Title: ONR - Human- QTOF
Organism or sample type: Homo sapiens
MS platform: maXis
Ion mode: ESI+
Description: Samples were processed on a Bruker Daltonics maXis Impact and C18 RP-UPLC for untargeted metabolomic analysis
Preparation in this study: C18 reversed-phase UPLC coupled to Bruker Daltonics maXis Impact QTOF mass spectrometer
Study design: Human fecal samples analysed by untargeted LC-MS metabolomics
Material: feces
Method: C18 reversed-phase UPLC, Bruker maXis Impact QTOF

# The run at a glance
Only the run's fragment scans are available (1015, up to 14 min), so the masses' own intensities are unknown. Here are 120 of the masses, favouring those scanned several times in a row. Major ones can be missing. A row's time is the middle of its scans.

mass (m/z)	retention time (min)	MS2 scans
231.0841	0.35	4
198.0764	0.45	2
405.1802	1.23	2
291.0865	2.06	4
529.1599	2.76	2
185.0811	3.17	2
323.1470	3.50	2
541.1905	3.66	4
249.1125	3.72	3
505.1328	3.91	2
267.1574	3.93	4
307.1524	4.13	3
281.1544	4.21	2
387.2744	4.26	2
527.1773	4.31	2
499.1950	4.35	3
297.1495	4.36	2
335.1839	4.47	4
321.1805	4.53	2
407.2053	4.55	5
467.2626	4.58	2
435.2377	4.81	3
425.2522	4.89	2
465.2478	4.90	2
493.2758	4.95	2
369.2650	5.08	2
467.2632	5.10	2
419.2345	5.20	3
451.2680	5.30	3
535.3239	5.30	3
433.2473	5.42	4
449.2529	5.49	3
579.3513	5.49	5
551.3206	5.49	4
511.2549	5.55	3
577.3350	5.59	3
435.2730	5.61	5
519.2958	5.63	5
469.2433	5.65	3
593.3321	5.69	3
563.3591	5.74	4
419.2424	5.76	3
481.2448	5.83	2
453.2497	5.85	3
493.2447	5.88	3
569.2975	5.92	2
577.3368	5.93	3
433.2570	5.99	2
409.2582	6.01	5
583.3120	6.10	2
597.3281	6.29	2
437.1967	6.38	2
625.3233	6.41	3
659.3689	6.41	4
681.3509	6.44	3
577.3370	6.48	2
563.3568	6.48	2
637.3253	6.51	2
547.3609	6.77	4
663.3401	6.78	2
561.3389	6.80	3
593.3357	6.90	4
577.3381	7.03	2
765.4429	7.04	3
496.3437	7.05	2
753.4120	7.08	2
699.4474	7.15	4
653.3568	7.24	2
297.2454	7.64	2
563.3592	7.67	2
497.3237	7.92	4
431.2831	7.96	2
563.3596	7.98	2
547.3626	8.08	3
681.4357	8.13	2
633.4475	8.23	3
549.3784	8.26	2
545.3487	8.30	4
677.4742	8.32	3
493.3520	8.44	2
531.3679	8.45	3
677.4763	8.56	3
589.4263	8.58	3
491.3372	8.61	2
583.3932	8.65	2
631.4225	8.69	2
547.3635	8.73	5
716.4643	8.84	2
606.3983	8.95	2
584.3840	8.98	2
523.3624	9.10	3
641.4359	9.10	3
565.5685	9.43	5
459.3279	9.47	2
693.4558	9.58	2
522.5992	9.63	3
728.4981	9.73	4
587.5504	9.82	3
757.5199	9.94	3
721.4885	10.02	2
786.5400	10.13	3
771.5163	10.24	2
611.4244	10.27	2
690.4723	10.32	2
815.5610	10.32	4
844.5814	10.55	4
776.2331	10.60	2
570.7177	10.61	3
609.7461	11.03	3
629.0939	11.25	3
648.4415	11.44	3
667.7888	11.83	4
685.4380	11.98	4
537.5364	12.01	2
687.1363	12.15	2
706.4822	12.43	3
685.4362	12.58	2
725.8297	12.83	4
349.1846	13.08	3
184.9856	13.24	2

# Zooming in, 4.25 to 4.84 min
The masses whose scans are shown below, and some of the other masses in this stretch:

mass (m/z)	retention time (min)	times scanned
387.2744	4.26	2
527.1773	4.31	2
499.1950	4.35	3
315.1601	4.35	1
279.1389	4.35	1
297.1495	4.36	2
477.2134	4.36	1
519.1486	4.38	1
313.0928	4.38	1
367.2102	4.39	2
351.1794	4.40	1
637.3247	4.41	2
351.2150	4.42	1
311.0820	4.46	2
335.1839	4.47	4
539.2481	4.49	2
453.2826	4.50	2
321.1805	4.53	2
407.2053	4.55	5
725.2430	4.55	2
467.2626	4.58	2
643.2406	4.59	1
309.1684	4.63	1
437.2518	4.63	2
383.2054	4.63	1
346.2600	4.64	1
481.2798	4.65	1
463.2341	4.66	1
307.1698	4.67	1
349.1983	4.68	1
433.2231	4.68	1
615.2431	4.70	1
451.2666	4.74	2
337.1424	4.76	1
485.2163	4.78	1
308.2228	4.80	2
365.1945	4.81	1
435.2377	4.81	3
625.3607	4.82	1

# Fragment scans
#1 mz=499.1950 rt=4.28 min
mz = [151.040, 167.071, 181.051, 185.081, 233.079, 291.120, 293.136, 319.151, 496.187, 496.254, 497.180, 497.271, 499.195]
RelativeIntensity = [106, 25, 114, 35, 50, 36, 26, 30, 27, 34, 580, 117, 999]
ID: The ion is C25H32NaO9+. This ion alone may not settle the call.

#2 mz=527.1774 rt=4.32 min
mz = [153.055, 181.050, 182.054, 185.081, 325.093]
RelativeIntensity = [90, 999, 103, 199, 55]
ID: Tentatively COc1cc(C(=O)OCC2OC(Oc3cc(OC)c(OC)c(OC)c3)C(O)C(O)C2O)cc(OC)c1O or a related isomer (C24H30O13, [M+H]+).
Chance of each structure for C24H30O13 [M+H]+:
COc1cc(C(=O)OCC2OC(Oc3cc(OC)c(OC)c(OC)c3)C(O)C(O)C2O)cc(OC)c1O: 0.12
COc1cc(OC)c(OC2OC(COC(=O)c3cc(OC)c(O)c(OC)c3)C(O)C(O)C2O)c(OC)c1 (in silico): 0.04
not listed: 0.84
Assigned peaks:
153.055 = C8H9O3+
181.050 = C9H9O4+
185.081 = C9H13O4+
325.093 = C15H17O8+

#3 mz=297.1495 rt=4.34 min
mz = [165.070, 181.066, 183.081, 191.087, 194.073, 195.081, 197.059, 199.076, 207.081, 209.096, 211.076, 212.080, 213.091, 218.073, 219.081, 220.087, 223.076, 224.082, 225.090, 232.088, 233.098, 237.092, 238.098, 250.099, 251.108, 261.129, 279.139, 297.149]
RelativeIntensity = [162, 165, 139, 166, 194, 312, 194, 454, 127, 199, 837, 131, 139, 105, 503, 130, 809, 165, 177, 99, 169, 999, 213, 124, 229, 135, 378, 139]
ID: Likely metal adduct ion.

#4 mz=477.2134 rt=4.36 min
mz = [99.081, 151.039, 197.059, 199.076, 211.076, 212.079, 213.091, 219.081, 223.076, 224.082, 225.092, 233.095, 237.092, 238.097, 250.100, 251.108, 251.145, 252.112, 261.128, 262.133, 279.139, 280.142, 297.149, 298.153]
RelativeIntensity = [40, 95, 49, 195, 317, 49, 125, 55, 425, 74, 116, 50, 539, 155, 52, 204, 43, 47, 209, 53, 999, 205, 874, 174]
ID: Likely formula C25H32O9 ([M+H]+, ion C25H33O9+).
Assigned peaks:
99.081 = C6H11O+
151.039 = C8H7O3+
197.059 = C13H9O2+
199.076 = C13H11O2+
211.076 = C14H11O2+
213.091 = C14H13O2+
219.081 = C16H11O+
223.076 = C15H11O2+
225.092 = C15H13O2+
233.095 = C17H13O+
237.092 = C16H13O2+
251.108 = C17H15O2+
251.145 = C18H19O+
261.128 = C19H17O+
279.139 = C19H19O2+
297.149 = C19H21O3+

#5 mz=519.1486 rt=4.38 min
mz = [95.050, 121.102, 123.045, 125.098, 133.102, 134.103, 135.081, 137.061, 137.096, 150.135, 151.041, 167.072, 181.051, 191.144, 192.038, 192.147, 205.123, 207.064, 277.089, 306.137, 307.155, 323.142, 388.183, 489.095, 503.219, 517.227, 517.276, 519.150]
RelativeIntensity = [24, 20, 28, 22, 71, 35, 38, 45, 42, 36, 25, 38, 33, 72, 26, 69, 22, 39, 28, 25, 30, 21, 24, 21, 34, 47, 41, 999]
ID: Likely formula C23H28O12 ([M+Na]+, ion C23H28NaO12+). This ion alone may not settle the call.
Assigned peaks:
95.050 = C6H7O+
121.102 = C9H13+
123.045 = C7H7O2+
125.098 = C8H13O+
133.102 = C10H13+
135.081 = C9H11O+
137.061 = C8H9O2+
137.096 = C9H13O+
151.041 = C8H7O3+
167.072 = C9H11O3+
181.051 = C9H9O4+
191.144 = C13H19O+
519.150 = C23H28NaO12+ (precursor)

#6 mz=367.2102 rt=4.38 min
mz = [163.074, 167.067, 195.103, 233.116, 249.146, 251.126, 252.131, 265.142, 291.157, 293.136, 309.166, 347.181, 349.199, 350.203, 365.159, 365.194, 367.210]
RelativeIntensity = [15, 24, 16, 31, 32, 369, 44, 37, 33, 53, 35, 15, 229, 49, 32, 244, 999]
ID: Tentative composition C20H31O6+.
Assigned peaks:
163.074 = C10H11O2+
195.103 = C11H15O3+
233.116 = C14H17O3+
251.126 = C14H19O4+
265.142 = C15H21O4+
349.199 = C20H29O5+ (H2O lost)
367.210 = C20H31O6+ (precursor)

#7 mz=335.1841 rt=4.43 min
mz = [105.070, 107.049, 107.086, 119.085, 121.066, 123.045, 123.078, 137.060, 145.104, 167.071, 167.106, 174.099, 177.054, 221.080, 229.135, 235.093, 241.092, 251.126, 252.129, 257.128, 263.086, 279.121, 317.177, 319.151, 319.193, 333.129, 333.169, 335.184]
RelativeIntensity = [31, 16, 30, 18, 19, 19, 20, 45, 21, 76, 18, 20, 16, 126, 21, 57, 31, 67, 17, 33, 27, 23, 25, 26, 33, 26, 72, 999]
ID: Tentative composition C17H28NaO5+. A better scan would help confirm this.
Chance of each structure for C17H28O5 [M+Na]+:
Arteether, CCOC1OC2OC3(C)CCC4C(C)CCC(C1C)C24OO3: 0.25
not listed: 0.75
Assigned peaks:
105.070 = C8H9+
107.086 = C8H11+
121.066 = C8H9O+
123.045 = C7H7O2+
123.078 = C6H12NaO+
137.060 = C8H9O2+
167.071 = C9H11O3+
221.080 = C10H14NaO4+
235.093 = C11H16NaO4+
279.121 = C13H20NaO5+ (C4H8 lost)
317.177 = C17H26NaO4+ (H2O lost)
319.151 = C16H24NaO5+ (CH4 lost)
335.184 = C17H28NaO5+ (precursor)

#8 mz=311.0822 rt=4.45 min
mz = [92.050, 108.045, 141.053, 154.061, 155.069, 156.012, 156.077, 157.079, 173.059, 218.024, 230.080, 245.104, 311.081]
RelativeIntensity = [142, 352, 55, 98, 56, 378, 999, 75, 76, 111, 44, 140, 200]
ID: [M+H]+ of C12H14N4O4S, probably Sulfadimethoxine, COc1cc(NS(=O)(=O)c2ccc(N)cc2)nc(OC)n1. Class: Benzene and substituted derivatives.
Chance of each structure for C12H14N4O4S [M+H]+:
Sulfadimethoxine, COc1cc(NS(=O)(=O)c2ccc(N)cc2)nc(OC)n1: 0.79
sulphamoprine, COc1cc(OC)nc(NS(=O)(=O)c2ccc(N)cc2)n1: 0.09
Sulfadoxine, COc1ncnc(NS(=O)(=O)c2ccc(N)cc2)c1OC: 0.05
not listed: 0.07
Assigned peaks:
92.050 = C6H6N+ (piece *c1ccc(N)cc1)
108.045 = C6H6NO+
154.061 = C6H8N3O2+ (piece *Nc1cc(OC)nc(OC)n1)
156.012 = C6H6NO2S+ (piece *S(=O)(=O)c1ccc(N)cc1)
156.077 = C6H10N3O2+ (piece *Nc1cc(OC)nc(OC)n1)
218.024 = C6H8N3O4S+ (piece *S(=O)(=O)Nc1cc(OC)nc(OC)n1)
245.104 = C12H13N4O2+ (H2O2S lost)
311.081 = C12H15N4O4S+ (precursor)

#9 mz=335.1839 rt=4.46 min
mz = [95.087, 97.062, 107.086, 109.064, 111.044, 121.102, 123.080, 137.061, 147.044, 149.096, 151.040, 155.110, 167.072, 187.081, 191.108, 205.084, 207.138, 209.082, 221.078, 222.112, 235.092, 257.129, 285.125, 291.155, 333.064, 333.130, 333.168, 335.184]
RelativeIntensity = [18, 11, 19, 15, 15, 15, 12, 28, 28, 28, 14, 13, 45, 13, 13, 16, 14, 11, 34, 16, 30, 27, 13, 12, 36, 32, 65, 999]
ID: Tentative composition C17H28NaO5+. A better scan would help confirm this.
Chance of each structure for C17H28O5 [M+Na]+:
Arteether, CCOC1OC2OC3(C)CCC4C(C)CCC(C1C)C24OO3: 0.25
not listed: 0.75
Assigned peaks:
95.087 = C7H11+
97.062 = C4H10NaO+
107.086 = C8H11+
111.044 = C6H7O2+
121.102 = C9H13+
137.061 = C8H9O2+
151.040 = C8H7O3+
167.072 = C9H11O3+
191.108 = C12H15O2+
205.084 = C10H14NaO3+
209.082 = C11H13O4+
221.078 = C10H14NaO4+
235.092 = C11H16NaO4+
291.155 = C15H24NaO4+ (C2H4O lost)
335.184 = C17H28NaO5+ (precursor)

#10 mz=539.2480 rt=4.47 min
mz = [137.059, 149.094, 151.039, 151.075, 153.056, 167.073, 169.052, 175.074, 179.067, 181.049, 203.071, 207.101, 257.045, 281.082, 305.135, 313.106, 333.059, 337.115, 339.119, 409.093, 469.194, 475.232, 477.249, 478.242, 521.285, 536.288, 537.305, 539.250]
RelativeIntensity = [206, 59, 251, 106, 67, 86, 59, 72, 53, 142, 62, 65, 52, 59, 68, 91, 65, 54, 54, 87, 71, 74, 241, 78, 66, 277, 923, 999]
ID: The ion is C25H40NaO11+. A better scan would help confirm this.

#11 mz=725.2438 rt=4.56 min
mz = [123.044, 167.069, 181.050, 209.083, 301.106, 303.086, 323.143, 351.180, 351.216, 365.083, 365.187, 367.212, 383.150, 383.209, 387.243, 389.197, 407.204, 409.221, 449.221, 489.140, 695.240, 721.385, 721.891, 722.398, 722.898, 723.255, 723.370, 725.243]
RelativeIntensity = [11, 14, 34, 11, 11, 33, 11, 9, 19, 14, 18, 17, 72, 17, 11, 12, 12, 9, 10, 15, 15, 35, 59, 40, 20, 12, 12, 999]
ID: Tentative composition C35H42NaO15+.
Chance of each structure for C35H42O15 [M+Na]+:
COc1cc(CC2COC(c3ccc(OC4OC(COC(=O)c5cc(OC)c(O)c(OC)c5)C(O)C(O)C4O)c(OC)c3)C2CO)ccc1O: 0.10
COc1cc(C2c3cc(O)c(OC)cc3CC(CO)C2COC2OC(COC(=O)c3cc(OC)c(O)c(OC)c3)C(O)C(O)C2O)ccc1O: 0.05
not listed: 0.85
Assigned peaks:
209.083 = C11H13O4+
365.187 = C25H26NaO+
387.243 = C20H35O7+
695.240 = C34H40NaO14+ (CH2O lost)
725.243 = C35H42NaO15+ (precursor)

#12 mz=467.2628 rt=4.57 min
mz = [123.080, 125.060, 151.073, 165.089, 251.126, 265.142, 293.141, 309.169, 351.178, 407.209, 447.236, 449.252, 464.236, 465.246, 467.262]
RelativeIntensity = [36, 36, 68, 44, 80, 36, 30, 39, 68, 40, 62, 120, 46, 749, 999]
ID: Neutral losses: H2O to 449.252. Ranked ion formulas (unconfirmed): C20H39N2O10+, score 0.52; C24H36N4NaO4+, score 0.08. Top candidate: [M+H]+ of C20H38N2O10. Under C20H39N2O10+: assigned product ions: 449.252 C20H37N2O9+, 407.209 C17H31N2O9+, 265.142 C10H21N2O6+, 165.089 C5H13N2O4+, 151.073 C4H11N2O4+, 125.060 C7H9O2+, 123.080 C8H11O+. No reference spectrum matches.

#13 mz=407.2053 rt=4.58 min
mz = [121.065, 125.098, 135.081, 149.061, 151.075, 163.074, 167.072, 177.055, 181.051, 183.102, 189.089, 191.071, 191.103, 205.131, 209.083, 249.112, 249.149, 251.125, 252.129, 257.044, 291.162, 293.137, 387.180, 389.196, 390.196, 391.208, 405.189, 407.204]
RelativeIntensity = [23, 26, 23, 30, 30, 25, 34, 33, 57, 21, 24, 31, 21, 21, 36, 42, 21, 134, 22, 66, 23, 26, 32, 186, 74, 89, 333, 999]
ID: Tentative composition C20H32NaO7+.

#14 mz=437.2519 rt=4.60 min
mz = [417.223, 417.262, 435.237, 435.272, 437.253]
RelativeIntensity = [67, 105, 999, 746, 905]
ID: Tentative composition C22H38NaO7+. A better scan would help confirm this.

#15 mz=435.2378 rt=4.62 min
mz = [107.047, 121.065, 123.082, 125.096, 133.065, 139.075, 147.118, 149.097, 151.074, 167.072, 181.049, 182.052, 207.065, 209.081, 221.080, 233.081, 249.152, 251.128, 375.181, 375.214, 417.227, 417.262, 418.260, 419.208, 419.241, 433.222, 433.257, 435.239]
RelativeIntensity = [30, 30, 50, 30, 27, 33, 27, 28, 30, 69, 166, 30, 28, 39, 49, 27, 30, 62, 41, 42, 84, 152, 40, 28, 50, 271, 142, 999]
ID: Tentative composition C22H36NaO7+. A better scan would help confirm this.
Assigned peaks:
107.047 = C5H8NaO+
123.082 = C8H11O+
125.096 = C8H13O+
147.118 = C11H15+
149.097 = C10H13O+
167.072 = C9H11O3+
249.152 = C15H21O3+
375.181 = C19H28NaO6+ (C3H8O lost)
375.214 = C20H32NaO5+ (C2H4O2 lost)
417.227 = C22H34NaO6+ (H2O lost)
419.208 = C21H32NaO7+ (CH4 lost)
435.239 = C22H36NaO7+ (precursor)

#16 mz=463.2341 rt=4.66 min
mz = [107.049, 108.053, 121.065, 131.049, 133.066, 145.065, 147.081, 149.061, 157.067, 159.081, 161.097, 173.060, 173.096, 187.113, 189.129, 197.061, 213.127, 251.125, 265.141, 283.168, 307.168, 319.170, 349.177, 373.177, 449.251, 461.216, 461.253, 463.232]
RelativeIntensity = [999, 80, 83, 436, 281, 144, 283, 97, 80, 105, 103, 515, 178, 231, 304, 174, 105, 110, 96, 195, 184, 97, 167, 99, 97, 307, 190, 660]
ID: [M+H]+ of C25H34O8. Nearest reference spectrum 2-[1,7-bis(4-hydroxyphenyl)heptan-3-yloxy]-6-(hydroxymethyl)oxane-3,4,5-triol, OCC1OC(OC(CCCCc2ccc(O)cc2)CCc2ccc(O)cc2)C(O)C(O)C1O; the fit is partial, so an isomer is as likely.
Assigned peaks:
107.049 = C7H7O+
121.065 = C8H9O+
131.049 = C9H7O+
133.066 = C9H9O+
145.065 = C10H9O+
147.081 = C10H11O+
149.061 = C9H9O2+
157.067 = C11H9O+
159.081 = C11H11O+
161.097 = C11H13O+
173.060 = C11H9O2+
173.096 = C12H13O+
187.113 = C13H15O+
189.129 = C13H17O+
197.061 = C13H9O2+
213.127 = C15H17O+
283.168 = C19H23O2+
319.170 = C22H23O2+
373.177 = C25H25O3+
463.232 = C25H35O8+ (precursor)

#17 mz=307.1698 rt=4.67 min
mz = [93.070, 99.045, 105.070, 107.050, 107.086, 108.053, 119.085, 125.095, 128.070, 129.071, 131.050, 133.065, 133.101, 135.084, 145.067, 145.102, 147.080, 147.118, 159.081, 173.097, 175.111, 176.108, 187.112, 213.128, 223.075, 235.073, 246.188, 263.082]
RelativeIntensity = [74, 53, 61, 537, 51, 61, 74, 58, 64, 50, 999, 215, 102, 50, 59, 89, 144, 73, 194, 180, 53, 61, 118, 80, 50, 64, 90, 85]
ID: The ion is C21H23O2+.
Assigned peaks:
93.070 = C7H9+
99.045 = C5H7O2+
105.070 = C8H9+
107.050 = C7H7O+
107.086 = C8H11+
119.085 = C9H11+
125.095 = C8H13O+
129.071 = C10H9+
131.050 = C9H7O+
133.065 = C9H9O+
133.101 = C10H13+
145.102 = C11H13+
147.080 = C10H11O+
147.118 = C11H15+
159.081 = C11H11O+
173.097 = C12H13O+
175.111 = C12H15O+
187.112 = C13H15O+
213.128 = C15H17O+ (C6H6O lost)
223.075 = C15H11O2+ (C6H12 lost)

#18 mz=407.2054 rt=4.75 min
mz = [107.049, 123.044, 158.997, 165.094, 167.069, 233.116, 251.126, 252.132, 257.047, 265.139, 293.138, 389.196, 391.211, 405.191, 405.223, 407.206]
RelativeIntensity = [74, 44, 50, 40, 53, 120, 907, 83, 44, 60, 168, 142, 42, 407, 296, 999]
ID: Tentative composition C20H32NaO7+.
Assigned peaks:
167.069 = C7H12NaO3+
265.139 = C13H22NaO4+
389.196 = C20H30NaO6+ (H2O lost)
407.206 = C20H32NaO7+ (precursor)

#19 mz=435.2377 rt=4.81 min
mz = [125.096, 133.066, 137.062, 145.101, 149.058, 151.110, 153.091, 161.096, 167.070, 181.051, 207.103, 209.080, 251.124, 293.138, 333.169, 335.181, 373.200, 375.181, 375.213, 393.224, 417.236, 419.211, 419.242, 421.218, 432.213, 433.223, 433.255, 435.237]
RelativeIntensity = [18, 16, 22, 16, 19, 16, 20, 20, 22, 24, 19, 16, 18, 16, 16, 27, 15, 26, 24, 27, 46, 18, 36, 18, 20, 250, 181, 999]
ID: Tentative composition C22H36NaO7+. A better scan would help confirm this.

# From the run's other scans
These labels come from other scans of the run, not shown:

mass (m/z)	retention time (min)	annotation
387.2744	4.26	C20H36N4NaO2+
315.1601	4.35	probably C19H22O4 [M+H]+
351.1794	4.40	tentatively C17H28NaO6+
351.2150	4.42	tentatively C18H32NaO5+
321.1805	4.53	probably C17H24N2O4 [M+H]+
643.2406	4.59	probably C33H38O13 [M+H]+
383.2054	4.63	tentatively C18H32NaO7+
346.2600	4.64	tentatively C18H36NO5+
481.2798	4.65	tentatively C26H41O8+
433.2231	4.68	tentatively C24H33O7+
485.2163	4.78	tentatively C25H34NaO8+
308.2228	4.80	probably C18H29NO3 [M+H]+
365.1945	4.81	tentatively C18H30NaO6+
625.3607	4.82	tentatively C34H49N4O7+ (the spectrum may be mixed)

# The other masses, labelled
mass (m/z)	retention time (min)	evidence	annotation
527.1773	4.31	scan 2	tentatively COc1cc(C(=O)OCC2OC(Oc3cc(OC)c(OC)c(OC)c3)C(O)C(O)C2O)cc(OC)c1O or an isomer, C24H30O13 [M+H]+
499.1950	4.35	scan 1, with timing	probably [M+Na]+ of the molecule that gives 477.2134 (C25H32O9)
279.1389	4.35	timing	probably [M+H-2H2O]+ of the molecule that gives 315.1601 (C19H22O4)
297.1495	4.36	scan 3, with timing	probably [M+H-H2O]+ of the molecule that gives 315.1601 (C19H22O4)
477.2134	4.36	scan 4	probably C25H32O9 [M+H]+
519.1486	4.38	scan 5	probably C23H28O12 [M+Na]+
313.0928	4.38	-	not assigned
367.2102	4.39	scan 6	tentatively C20H31O6+
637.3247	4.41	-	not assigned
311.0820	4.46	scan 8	likely Sulfadimethoxine, C12H14N4O4S [M+H]+, often an added standard
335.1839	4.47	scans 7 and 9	tentatively C17H28NaO5+
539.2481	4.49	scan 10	probably C25H40NaO11+
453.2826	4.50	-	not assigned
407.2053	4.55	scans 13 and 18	tentatively C20H32NaO7+
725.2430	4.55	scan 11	tentatively C35H42NaO15+
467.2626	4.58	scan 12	not assigned
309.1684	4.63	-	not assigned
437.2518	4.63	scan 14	tentatively C22H38NaO7+
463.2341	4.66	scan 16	tentatively 2-[1,7-bis(4-hydroxyphenyl)heptan-3-yloxy]-6-(hydroxymethyl)oxane-3,4,5-triol or an isomer, C25H34O8 [M+H]+
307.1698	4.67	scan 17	C21H23O2+
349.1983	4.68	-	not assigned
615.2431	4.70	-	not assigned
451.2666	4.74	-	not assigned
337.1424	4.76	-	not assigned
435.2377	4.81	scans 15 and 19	tentatively C22H36NaO7+

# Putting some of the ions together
- At 4.35 min, 3 masses probably come from one molecule, C19H22O4: 315.1601 [M+H]+, 297.1495 [M+H-H2O]+ and 279.1389 [M+H-2H2O]+.
- At 4.36 min, 2 masses probably come from one molecule, C25H32O9: 477.2134 [M+H]+ and 499.1950 [M+Na]+.